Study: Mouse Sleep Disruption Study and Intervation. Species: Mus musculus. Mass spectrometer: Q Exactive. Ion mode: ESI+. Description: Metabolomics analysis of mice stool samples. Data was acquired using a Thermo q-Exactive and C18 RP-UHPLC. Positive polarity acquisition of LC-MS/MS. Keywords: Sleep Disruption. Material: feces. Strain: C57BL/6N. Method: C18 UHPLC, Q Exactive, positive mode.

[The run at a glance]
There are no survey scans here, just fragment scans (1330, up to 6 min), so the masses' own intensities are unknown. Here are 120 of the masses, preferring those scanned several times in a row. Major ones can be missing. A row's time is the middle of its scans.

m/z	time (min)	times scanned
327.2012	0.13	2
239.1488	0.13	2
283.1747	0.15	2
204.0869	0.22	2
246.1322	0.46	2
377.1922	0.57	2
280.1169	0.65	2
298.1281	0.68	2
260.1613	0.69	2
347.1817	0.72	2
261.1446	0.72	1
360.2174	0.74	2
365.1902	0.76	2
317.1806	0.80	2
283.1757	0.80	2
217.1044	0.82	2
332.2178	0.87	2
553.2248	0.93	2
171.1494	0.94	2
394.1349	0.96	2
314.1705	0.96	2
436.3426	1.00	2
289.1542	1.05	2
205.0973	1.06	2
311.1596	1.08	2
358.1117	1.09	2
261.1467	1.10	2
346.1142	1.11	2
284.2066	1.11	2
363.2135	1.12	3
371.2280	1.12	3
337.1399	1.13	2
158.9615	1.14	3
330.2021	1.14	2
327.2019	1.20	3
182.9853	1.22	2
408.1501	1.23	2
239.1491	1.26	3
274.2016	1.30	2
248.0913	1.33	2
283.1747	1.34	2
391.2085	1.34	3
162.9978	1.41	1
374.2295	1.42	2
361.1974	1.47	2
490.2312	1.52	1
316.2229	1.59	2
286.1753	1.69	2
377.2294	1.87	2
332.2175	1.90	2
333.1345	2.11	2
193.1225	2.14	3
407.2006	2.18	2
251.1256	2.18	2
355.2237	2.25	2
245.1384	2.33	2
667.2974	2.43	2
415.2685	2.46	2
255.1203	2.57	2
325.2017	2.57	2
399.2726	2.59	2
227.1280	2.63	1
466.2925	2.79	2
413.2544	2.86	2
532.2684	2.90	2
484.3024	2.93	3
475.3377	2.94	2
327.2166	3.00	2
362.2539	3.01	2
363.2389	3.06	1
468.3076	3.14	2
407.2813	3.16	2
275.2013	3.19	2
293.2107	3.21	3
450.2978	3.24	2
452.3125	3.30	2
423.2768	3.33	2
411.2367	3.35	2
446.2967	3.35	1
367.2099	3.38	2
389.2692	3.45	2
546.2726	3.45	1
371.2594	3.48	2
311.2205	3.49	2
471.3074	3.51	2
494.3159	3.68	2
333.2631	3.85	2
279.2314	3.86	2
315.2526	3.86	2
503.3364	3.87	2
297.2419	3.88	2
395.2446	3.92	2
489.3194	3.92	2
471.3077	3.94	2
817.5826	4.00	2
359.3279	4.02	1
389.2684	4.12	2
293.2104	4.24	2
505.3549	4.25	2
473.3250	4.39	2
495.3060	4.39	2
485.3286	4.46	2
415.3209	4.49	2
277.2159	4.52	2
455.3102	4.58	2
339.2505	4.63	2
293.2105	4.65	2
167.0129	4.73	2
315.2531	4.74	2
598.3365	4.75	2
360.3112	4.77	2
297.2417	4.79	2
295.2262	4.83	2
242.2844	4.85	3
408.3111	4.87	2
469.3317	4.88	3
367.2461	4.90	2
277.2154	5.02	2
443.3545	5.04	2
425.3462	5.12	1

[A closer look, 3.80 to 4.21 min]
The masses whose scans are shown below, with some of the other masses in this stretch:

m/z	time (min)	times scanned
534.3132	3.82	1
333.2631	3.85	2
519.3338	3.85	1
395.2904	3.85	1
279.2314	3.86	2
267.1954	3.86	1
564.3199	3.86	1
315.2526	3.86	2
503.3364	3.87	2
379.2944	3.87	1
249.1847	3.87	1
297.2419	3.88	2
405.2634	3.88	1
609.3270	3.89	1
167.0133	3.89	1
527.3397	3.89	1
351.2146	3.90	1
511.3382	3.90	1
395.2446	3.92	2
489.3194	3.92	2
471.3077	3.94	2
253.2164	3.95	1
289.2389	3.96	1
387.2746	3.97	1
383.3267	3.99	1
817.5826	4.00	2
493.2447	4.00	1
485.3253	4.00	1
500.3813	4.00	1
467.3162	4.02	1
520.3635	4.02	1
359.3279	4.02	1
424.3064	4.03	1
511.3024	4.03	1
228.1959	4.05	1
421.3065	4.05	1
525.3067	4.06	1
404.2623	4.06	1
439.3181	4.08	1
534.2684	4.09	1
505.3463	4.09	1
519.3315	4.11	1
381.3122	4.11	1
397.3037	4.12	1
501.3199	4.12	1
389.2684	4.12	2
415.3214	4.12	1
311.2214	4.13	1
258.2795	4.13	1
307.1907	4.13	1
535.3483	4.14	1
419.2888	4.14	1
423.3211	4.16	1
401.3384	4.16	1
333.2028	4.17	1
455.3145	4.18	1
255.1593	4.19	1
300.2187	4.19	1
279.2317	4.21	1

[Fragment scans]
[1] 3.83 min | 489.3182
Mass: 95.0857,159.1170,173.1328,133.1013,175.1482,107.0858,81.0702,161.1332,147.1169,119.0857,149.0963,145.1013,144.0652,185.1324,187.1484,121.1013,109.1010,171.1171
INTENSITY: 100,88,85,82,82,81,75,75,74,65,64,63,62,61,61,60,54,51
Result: Fragments with one fitting formula: 173.1328 C13H17+, 171.1171 C13H15+, 161.1332 C12H17+, 159.1170 C12H15+, 149.0963 C10H13O+, 147.1169 C11H15+, 145.1013 C11H13+, 144.0652 C6H10NO3+, 133.1013 C10H13+, 119.0857 C9H11+, 109.1010 C8H13+, 107.0858 C8H11+, 95.0857 C7H11+, 81.0702 C6H9+. Ranked ion formulas (unconfirmed): C24H45N2O8+ 0.20. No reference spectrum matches.

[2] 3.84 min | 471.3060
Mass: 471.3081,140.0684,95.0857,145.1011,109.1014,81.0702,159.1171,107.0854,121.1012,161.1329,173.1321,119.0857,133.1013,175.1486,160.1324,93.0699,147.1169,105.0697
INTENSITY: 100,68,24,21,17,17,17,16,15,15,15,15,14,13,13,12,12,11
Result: Ion formula probably C27H44NaO5+. This spectrum alone may not be enough to confirm it. Confidence 0.52.
Assigned peaks:
471.3081: precursor
175.1486: C13H19+
173.1321: C13H17+
161.1329: C12H17+
159.1171: C12H15+
147.1169: C11H15+
145.1011: C11H13+
133.1013: C10H13+
119.0857: C9H11+
109.1014: C8H13+
107.0854: C8H11+
105.0697: C8H9+
95.0857: C7H11+
93.0699: C7H9+
81.0702: C6H9+

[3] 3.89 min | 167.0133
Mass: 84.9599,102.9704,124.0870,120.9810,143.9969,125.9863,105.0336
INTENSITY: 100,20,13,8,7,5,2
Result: Likely inorganic or metal-containing ion. Confidence 0.80.

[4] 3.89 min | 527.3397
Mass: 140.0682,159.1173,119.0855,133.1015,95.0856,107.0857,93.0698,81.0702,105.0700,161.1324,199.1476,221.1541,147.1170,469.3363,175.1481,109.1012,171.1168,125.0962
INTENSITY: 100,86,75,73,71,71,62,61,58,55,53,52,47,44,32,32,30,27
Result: Fragments with one fitting formula: 171.1168 C13H15+, 161.1324 C12H17+, 159.1173 C12H15+, 147.1170 C11H15+, 133.1015 C10H13+, 125.0962 C8H13O+, 119.0855 C9H11+, 109.1012 C8H13+, 107.0857 C8H11+, 105.0700 C8H9+, 95.0856 C7H11+, 93.0698 C7H9+, 81.0702 C6H9+. No formula scored well. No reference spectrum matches.

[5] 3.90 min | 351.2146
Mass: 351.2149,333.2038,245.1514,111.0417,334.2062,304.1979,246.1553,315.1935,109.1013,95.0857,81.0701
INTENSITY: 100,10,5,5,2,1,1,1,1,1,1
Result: Likely formula C18H32O5 ([M+Na]+, ion C18H32NaO5+). Confidence 0.86.
Assigned peaks:
351.2149: precursor
333.2038: C18H30NaO4+ loss of H2O
245.1514: C14H22NaO2+ loss of C4H10O3
111.0417: C4H8NaO2+
109.1013: C8H13+
95.0857: C7H11+
81.0701: C6H9+

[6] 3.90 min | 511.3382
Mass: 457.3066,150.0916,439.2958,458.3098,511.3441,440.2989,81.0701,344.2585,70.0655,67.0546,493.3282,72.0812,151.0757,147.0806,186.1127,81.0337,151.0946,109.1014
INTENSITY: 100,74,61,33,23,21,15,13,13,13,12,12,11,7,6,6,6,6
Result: Likely formula C27H46N2O7 ([M+H]+, ion C27H47N2O7+). A better scan would help confirm this. Confidence 0.73.
Assigned peaks:
511.3441: precursor
493.3282: C27H45N2O6+ loss of H2O
457.3066: C27H41N2O4+ loss of 3 H2O
439.2958: C27H39N2O3+
344.2585: C22H34NO2+ loss of C5H13NO5
186.1127: C9H16NO3+
151.0757: C9H11O2+
150.0916: C9H12NO+
147.0806: C10H11O+
109.1014: C8H13+
81.0701: C6H9+
81.0337: C5H5O+
72.0812: C4H10N+
70.0655: C4H8N+
67.0546: C5H7+

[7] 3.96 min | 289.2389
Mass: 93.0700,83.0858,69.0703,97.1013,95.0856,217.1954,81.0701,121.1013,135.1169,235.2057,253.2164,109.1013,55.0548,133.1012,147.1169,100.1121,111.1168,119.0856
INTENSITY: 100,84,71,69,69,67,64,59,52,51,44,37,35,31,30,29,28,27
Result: Likely formula C16H32O4 ([M+H]+, ion C16H33O4+). Confidence 1.00. Class: Fatty Acyls.
Possible structures for C16H32O4 [M+H]+ (probability):
10,16-dihydroxyhexadecanoic acid, O=C(O)CCCCCCCCC(O)CCCCCCO (0.13)
9,16-dihydroxy-palmitic acid, O=C(O)CCCCCCCC(O)CCCCCCCO (0.05)
11,16-dihydroxyhexadecanoic acid, O=C(O)CCCCCCCCCC(O)CCCCCO (0.03)
not listed (0.79)
Assigned peaks:
253.2164: C16H29O2+ loss of 2 H2O
235.2057: C16H27O+ loss of 3 H2O
217.1954: C16H25+
147.1169: C11H15+
135.1169: C10H15+
133.1012: C10H13+
119.0856: C9H11+
111.1168: C8H15+ loss of C8H18O4
109.1013: C8H13+
97.1013: C7H13+ loss of C9H20O4
95.0856: C7H11+
93.0700: C7H9+
83.0858: C6H11+
81.0701: C6H9+
69.0703: C5H9+
55.0548: C4H7+

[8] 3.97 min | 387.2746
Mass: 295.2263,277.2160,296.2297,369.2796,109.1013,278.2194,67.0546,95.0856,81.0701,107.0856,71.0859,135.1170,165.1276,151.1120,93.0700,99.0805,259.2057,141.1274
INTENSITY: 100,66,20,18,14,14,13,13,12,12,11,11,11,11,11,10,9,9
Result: Likely formula C21H38O6 ([M+H]+, ion C21H39O6+). Confidence 0.94.
Assigned peaks:
295.2263: C18H31O3+ loss of C3H8O3
277.2160: C18H29O2+
259.2057: C18H27O+
165.1276: C11H17O+
151.1120: C10H15O+
141.1274: C9H17O+
135.1170: C10H15+
109.1013: C8H13+
107.0856: C8H11+
99.0805: C6H11O+
95.0856: C7H11+
93.0700: C7H9+
81.0701: C6H9+
71.0859: C5H11+
67.0546: C5H7+

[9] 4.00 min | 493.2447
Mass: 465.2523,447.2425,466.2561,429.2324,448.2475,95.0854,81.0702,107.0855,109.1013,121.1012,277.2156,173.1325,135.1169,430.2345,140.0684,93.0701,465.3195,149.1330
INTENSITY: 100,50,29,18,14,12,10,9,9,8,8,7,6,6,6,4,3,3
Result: Fragments with one fitting formula: 173.1325 C13H17+, 135.1169 C10H15+, 109.1013 C8H13+, 107.0855 C8H11+, 95.0854 C7H11+, 81.0702 C6H9+. No formula scored well. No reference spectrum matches.

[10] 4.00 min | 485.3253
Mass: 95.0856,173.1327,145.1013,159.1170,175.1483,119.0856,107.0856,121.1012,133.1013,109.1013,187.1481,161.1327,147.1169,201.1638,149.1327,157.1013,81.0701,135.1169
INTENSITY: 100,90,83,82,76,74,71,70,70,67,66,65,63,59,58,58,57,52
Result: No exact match. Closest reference: 3-O-Acetyl-16alpha-hydroxytrametenolic acid, CC(=O)OC1CCC2(C)C3=C(CCC2C1(C)C)C1(C)CC(O)C(C(CCC=C(C)C)C(=O)O)C1(C)CC3 ([M+H]+ 515.3731), shifted by -30.0470 (-C2H6). Likely C30H44O5, observed as [M+H]+. The link is tentative.
Assigned peaks:
201.1638: C15H21+
187.1481: C14H19+
175.1483: C13H19+
173.1327: C13H17+
161.1327: C12H17+
159.1170: C12H15+
157.1013: C12H13+
149.1327: C11H17+
147.1169: C11H15+
145.1013: C11H13+
135.1169: C10H15+
133.1013: C10H13+
119.0856: C9H11+
109.1013: C8H13+
107.0856: C8H11+
95.0856: C7H11+
81.0701: C6H9+

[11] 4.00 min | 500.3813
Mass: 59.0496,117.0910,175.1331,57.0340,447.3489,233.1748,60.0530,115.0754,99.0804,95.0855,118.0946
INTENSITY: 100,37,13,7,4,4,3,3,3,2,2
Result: Likely PPG (8), CC(O)COC(C)COC(C)COC(C)COC(C)COC(C)COC(C)COC(C)CO (C24H50O9, [M+NH4]+). Confidence 0.71. Class: Organooxygen compounds.
Possible structures for C24H50O9 [M+NH4]+ (probability):
PPG (8), CC(O)COC(C)COC(C)COC(C)COC(C)COC(C)COC(C)COC(C)CO (0.71)
CC(O)COC(C)COC(C)COC(C)COCC(C)OCC(C)OCC(C)OCC(C)O (0.06)
not listed (0.23)
Assigned peaks:
175.1331: C9H19O3+
117.0910: C6H13O2+
59.0496: C3H7O+
57.0340: C3H5O+

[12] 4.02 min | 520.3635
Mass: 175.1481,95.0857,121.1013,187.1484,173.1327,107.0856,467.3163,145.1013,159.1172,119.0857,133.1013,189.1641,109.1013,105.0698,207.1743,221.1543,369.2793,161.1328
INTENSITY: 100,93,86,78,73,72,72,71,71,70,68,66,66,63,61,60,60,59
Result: Likely formula C30H46O6 ([M+NH4]+, ion C30H50NO6+). Confidence 0.97. Class: Prenol lipids.
Possible structures for C30H46O6 [M+NH4]+ (probability):
ilexgeninA, CC1CCC2(C(=O)O)CCC3(C)C(=CCC4C5(C)CCC(O)C(C)(C(=O)O)C5CCC43C)C2C1(C)O (0.11)
1-Hydroxy-2-oxopomolic acid, CC1CCC2(C(=O)O)CCC3(C)C(=CCC4C5(C)C(O)C(=O)C(O)C(C)(C)C5CCC43C)C2C1(C)O (0.07)
not listed (0.82)
Assigned peaks:
467.3163: C30H43O4+ loss of 2 H2O + NH3
369.2793: C25H37O2+ loss of C5H13NO4
221.1543: C14H21O2+
207.1743: C14H23O+
189.1641: C14H21+
187.1484: C14H19+
175.1481: C13H19+
173.1327: C13H17+
161.1328: C12H17+
159.1172: C12H15+
145.1013: C11H13+
133.1013: C10H13+
119.0857: C9H11+
109.1013: C8H13+
107.0856: C8H11+
105.0698: C8H9+
95.0857: C7H11+

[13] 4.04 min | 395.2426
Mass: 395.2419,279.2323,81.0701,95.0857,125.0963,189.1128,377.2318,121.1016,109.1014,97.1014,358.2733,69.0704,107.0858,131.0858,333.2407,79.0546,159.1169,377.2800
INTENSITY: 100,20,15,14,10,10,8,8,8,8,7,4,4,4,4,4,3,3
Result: Formula only (level 4): ion C22H35O6+; adduct uncertain.
Assigned peaks:
395.2419: precursor
377.2318: C22H33O5+ loss of H2O
279.2323: C18H31O2+ loss of C4H4O4
189.1128: C9H17O4+
159.1169: C12H15+
131.0858: C10H11+
125.0963: C8H13O+
109.1014: C8H13+
107.0858: C8H11+
97.1014: C7H13+
95.0857: C7H11+
81.0701: C6H9+
79.0546: C6H7+
69.0704: C5H9+

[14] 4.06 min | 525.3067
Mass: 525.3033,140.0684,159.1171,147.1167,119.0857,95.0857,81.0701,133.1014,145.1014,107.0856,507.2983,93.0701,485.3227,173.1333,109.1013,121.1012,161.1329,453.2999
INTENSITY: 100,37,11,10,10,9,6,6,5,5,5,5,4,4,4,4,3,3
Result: Ion formula probably C26H46NaO9+. A better scan would help confirm this. Confidence 0.68.
Assigned peaks:
525.3033: precursor
173.1333: C13H17+
161.1329: C12H17+
159.1171: C12H15+
147.1167: C11H15+
145.1014: C11H13+
133.1014: C10H13+
119.0857: C9H11+
109.1013: C8H13+
107.0856: C8H11+
95.0857: C7H11+
93.0701: C7H9+
81.0701: C6H9+

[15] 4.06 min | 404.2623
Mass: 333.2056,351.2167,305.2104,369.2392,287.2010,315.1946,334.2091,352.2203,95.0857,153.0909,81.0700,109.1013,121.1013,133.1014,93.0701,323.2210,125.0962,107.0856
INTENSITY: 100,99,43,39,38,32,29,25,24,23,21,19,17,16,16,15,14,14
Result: Likely formula C20H34O7 ([M+NH4]+, ion C20H38NO7+). Confidence 0.94.
Assigned peaks:
351.2167: C20H31O5+ loss of 2 H2O + NH3
333.2056: C20H29O4+
323.2210: C19H31O4+
315.1946: C20H27O3+
305.2104: C19H29O3+
287.2010: C19H27O2+
153.0909: C9H13O2+
133.1014: C10H13+
125.0962: C8H13O+
109.1013: C8H13+
107.0856: C8H11+
95.0857: C7H11+
93.0701: C7H9+
81.0700: C6H9+

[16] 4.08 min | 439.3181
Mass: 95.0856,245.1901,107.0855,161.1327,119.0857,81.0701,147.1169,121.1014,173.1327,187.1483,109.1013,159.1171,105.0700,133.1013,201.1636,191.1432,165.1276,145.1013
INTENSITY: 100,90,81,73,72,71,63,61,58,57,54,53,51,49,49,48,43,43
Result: Ion formula probably C29H43O3+. A better scan would help confirm this. Confidence 0.89.
Assigned peaks:
245.1901: C17H25O+ loss of C12H18O2
201.1636: C15H21+
191.1432: C13H19O+
187.1483: C14H19+
173.1327: C13H17+
165.1276: C11H17O+
161.1327: C12H17+
159.1171: C12H15+
147.1169: C11H15+
145.1013: C11H13+
133.1013: C10H13+
119.0857: C9H11+
109.1013: C8H13+
107.0855: C8H11+
105.0700: C8H9+
95.0856: C7H11+
81.0701: C6H9+

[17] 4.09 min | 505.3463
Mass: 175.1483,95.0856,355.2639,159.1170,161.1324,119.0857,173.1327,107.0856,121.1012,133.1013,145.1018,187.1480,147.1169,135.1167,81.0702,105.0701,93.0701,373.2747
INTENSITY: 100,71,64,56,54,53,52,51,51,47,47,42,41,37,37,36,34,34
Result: Fragments with one fitting formula: 173.1327 C13H17+, 161.1324 C12H17+, 159.1170 C12H15+, 147.1169 C11H15+, 145.1018 C11H13+, 135.1167 C10H15+, 133.1013 C10H13+, 119.0857 C9H11+, 107.0856 C8H11+, 105.0701 C8H9+, 95.0856 C7H11+, 93.0701 C7H9+, 81.0702 C6H9+. Ranked ion formulas (unconfirmed): C29H49N2O3S+ 0.28. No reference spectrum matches.

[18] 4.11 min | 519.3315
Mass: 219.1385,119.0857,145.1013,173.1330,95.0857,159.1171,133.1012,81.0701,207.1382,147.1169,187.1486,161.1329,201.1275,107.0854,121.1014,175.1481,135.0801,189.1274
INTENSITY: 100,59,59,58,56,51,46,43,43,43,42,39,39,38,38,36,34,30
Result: Likely formula C30H46O7 ([M+H]+, ion C30H47O7+). Confidence 0.95.
Assigned peaks:
219.1385: C14H19O2+
207.1382: C13H19O2+
201.1275: C14H17O+
189.1274: C13H17O+
187.1486: C14H19+
175.1481: C13H19+
173.1330: C13H17+
161.1329: C12H17+
159.1171: C12H15+
147.1169: C11H15+
145.1013: C11H13+
135.0801: C9H11O+
133.1012: C10H13+
119.0857: C9H11+
107.0854: C8H11+
95.0857: C7H11+
81.0701: C6H9+

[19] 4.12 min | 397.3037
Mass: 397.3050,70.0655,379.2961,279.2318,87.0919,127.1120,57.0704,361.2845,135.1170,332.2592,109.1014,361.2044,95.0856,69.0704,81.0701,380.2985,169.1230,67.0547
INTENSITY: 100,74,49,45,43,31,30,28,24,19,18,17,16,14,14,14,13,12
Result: Ion formula probably C22H41N2O4+. A better scan would help confirm this. Confidence 0.58.
Assigned peaks:
397.3050: precursor
379.2961: C22H39N2O3+ loss of H2O
361.2845: C22H37N2O2+ loss of 2 H2O
332.2592: C21H34NO2+
279.2318: C18H31O2+ loss of C4H10N2O2
169.1230: C10H17O2+
135.1170: C10H15+
127.1120: C8H15O+
109.1014: C8H13+
95.0856: C7H11+
87.0919: C4H11N2+
81.0701: C6H9+
70.0655: C4H8N+
69.0704: C5H9+
67.0547: C5H7+
57.0704: C4H9+

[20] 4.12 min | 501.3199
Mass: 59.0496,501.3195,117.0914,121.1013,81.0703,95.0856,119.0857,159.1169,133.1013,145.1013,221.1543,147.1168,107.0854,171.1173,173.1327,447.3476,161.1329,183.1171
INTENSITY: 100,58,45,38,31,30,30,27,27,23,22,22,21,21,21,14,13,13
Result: The ion is C30H45O6+. Confidence 1.00.
Assigned peaks:
501.3195: precursor
221.1543: C14H21O2+
183.1171: C14H15+
173.1327: C13H17+
171.1173: C13H15+
161.1329: C12H17+
159.1169: C12H15+
147.1168: C11H15+
145.1013: C11H13+
133.1013: C10H13+
119.0857: C9H11+
117.0914: C6H13O2+
107.0854: C8H11+
95.0856: C7H11+
81.0703: C6H9+
59.0496: C3H7O+

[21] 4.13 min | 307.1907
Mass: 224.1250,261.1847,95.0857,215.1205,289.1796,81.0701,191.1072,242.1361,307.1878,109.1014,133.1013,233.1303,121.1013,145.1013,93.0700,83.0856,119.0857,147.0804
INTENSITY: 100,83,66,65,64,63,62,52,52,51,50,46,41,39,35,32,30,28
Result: Precursor loses H2O to 289.1796, CH2O2 to 261.1847. Fragments with one fitting formula: 145.1013 C11H13+, 133.1013 C10H13+, 119.0857 C9H11+, 109.1014 C8H13+, 95.0857 C7H11+, 93.0700 C7H9+, 83.0856 C6H11+, 81.0701 C6H9+. No formula scored well. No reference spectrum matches.

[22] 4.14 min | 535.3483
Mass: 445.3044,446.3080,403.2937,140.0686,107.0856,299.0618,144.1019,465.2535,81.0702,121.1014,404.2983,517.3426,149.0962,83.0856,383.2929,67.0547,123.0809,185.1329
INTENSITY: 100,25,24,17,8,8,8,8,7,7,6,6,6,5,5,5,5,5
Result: Fragments with one fitting formula: 123.0809 C8H11O+, 107.0856 C8H11+, 83.0856 C6H11+, 81.0702 C6H9+, 67.0547 C5H7+. No formula scored well. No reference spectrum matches.

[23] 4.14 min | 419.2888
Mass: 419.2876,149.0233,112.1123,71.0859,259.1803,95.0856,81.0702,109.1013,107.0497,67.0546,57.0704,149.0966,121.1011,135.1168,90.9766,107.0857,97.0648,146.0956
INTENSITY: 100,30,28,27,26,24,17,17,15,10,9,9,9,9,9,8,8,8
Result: The ion is C22H40N2NaO4+. This ion alone may not settle the call. Confidence 0.92.
Assigned peaks:
419.2876: precursor
149.0966: C10H13O+
149.0233: C8H5O3+
146.0956: C10H12N+
135.1168: C10H15+
112.1123: C7H14N+
109.1013: C8H13+
107.0857: C8H11+
107.0497: C7H7O+
97.0648: C6H9O+
95.0856: C7H11+
81.0702: C6H9+
71.0859: C5H11+
67.0546: C5H7+
57.0704: C4H9+

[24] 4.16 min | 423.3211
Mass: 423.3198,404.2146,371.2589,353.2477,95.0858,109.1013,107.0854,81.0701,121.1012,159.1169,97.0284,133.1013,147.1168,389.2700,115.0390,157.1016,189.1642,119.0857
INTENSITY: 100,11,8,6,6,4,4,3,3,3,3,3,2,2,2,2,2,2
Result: Likely formula C24H42N2O4 ([M+H]+, ion C24H43N2O4+). A better scan would help confirm this. Confidence 0.80.
Assigned peaks:
423.3198: precursor
189.1642: C14H21+
159.1169: C12H15+
157.1016: C12H13+
147.1168: C11H15+
133.1013: C10H13+
119.0857: C9H11+
115.0390: C5H7O3+
109.1013: C8H13+
107.0854: C8H11+
97.0284: C5H5O2+
95.0858: C7H11+
81.0701: C6H9+

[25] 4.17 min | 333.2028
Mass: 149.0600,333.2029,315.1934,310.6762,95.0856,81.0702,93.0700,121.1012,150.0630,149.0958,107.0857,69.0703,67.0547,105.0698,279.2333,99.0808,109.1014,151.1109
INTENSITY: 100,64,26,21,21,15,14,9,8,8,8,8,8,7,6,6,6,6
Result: Likely formula C18H30O4 ([M+Na]+, ion C18H30NaO4+). Confidence 0.73.
Assigned peaks:
333.2029: precursor
315.1934: C18H28NaO3+ loss of H2O
149.0958: C10H13O+ loss of C8H17NaO3
149.0600: C9H9O2+
109.1014: C8H13+
107.0857: C8H11+
105.0698: C8H9+
99.0808: C6H11O+
95.0856: C7H11+
93.0700: C7H9+
81.0702: C6H9+
69.0703: C5H9+
67.0547: C5H7+

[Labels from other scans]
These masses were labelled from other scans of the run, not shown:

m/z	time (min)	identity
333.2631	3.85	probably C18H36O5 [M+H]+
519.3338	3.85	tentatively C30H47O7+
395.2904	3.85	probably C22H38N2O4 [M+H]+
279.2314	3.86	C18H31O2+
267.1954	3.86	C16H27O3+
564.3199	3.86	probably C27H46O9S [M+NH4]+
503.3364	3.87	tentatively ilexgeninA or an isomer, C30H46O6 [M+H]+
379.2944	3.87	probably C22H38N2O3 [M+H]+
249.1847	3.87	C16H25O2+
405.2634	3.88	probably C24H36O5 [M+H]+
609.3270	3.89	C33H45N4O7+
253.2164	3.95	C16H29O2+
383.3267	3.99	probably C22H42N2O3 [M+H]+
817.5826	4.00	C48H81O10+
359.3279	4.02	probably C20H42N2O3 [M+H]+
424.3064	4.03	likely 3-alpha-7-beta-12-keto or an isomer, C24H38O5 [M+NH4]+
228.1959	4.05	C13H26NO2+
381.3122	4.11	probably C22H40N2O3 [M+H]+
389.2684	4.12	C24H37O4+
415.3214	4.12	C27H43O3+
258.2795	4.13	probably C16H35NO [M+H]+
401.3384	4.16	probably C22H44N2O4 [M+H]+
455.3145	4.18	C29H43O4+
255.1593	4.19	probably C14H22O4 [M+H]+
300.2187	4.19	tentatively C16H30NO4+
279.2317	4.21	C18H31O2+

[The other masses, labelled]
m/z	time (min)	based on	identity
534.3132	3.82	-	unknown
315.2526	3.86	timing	probably [M+H-H2O]+ of the molecule that gives 333.2631 (C18H36O5)
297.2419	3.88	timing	probably [M+H-2H2O]+ of the molecule that gives 333.2631 (C18H36O5)
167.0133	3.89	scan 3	probably an inorganic or metal-containing ion
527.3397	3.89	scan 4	unknown
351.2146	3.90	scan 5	probably C18H32O5 [M+Na]+
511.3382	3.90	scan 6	probably C27H46N2O7 [M+H]+
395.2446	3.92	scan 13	C22H35O6+
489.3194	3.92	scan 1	unknown
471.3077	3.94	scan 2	tentatively C27H44NaO5+
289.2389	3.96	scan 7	probably C16H32O4 [M+H]+
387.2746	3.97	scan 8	probably C21H38O6 [M+H]+
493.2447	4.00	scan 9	unknown
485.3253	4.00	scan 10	probably C30H44O5 [M+H]+
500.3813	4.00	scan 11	likely PPG (8), C24H50O9 [M+NH4]+, usually a lab contaminant
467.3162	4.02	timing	probably [M+H-H2O]+ of the molecule that gives 485.3253 (C30H44O5)
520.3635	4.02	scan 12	probably C30H46O6 [M+NH4]+
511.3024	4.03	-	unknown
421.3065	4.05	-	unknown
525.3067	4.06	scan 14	tentatively C26H46NaO9+
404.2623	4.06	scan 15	probably C20H34O7 [M+NH4]+
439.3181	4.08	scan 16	tentatively C29H43O3+
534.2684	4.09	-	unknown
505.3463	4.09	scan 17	unknown
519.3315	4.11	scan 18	probably C30H46O7 [M+H]+
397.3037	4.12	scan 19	tentatively C22H41N2O4+
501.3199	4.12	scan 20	C30H45O6+
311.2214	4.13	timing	probably [M+H]+ of the molecule that gives 333.2028 (C18H30O4)
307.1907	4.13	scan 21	unknown
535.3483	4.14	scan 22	unknown
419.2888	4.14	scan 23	probably C22H40N2NaO4+
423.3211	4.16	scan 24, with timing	probably C24H42N2O4 [M+H]+, though it may just be [M+Na]+ of the molecule that gives 401.3384 (C22H44N2O4)
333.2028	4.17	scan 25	probably C18H30O4 [M+Na]+

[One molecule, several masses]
- At 3.85 min, 3 masses probably come from one molecule, C18H36O5: 333.2631 [M+H]+, 315.2526 [M+H-H2O]+ and 297.2419 [M+H-2H2O]+.
- At 4.00 min, 2 masses probably come from one molecule, C30H44O5: 485.3253 [M+H]+ and 467.3162 [M+H-H2O]+.
- At 4.17 min, 2 masses probably come from one molecule, C18H30O4: 333.2028 [M+Na]+ and 311.2214 [M+H]+.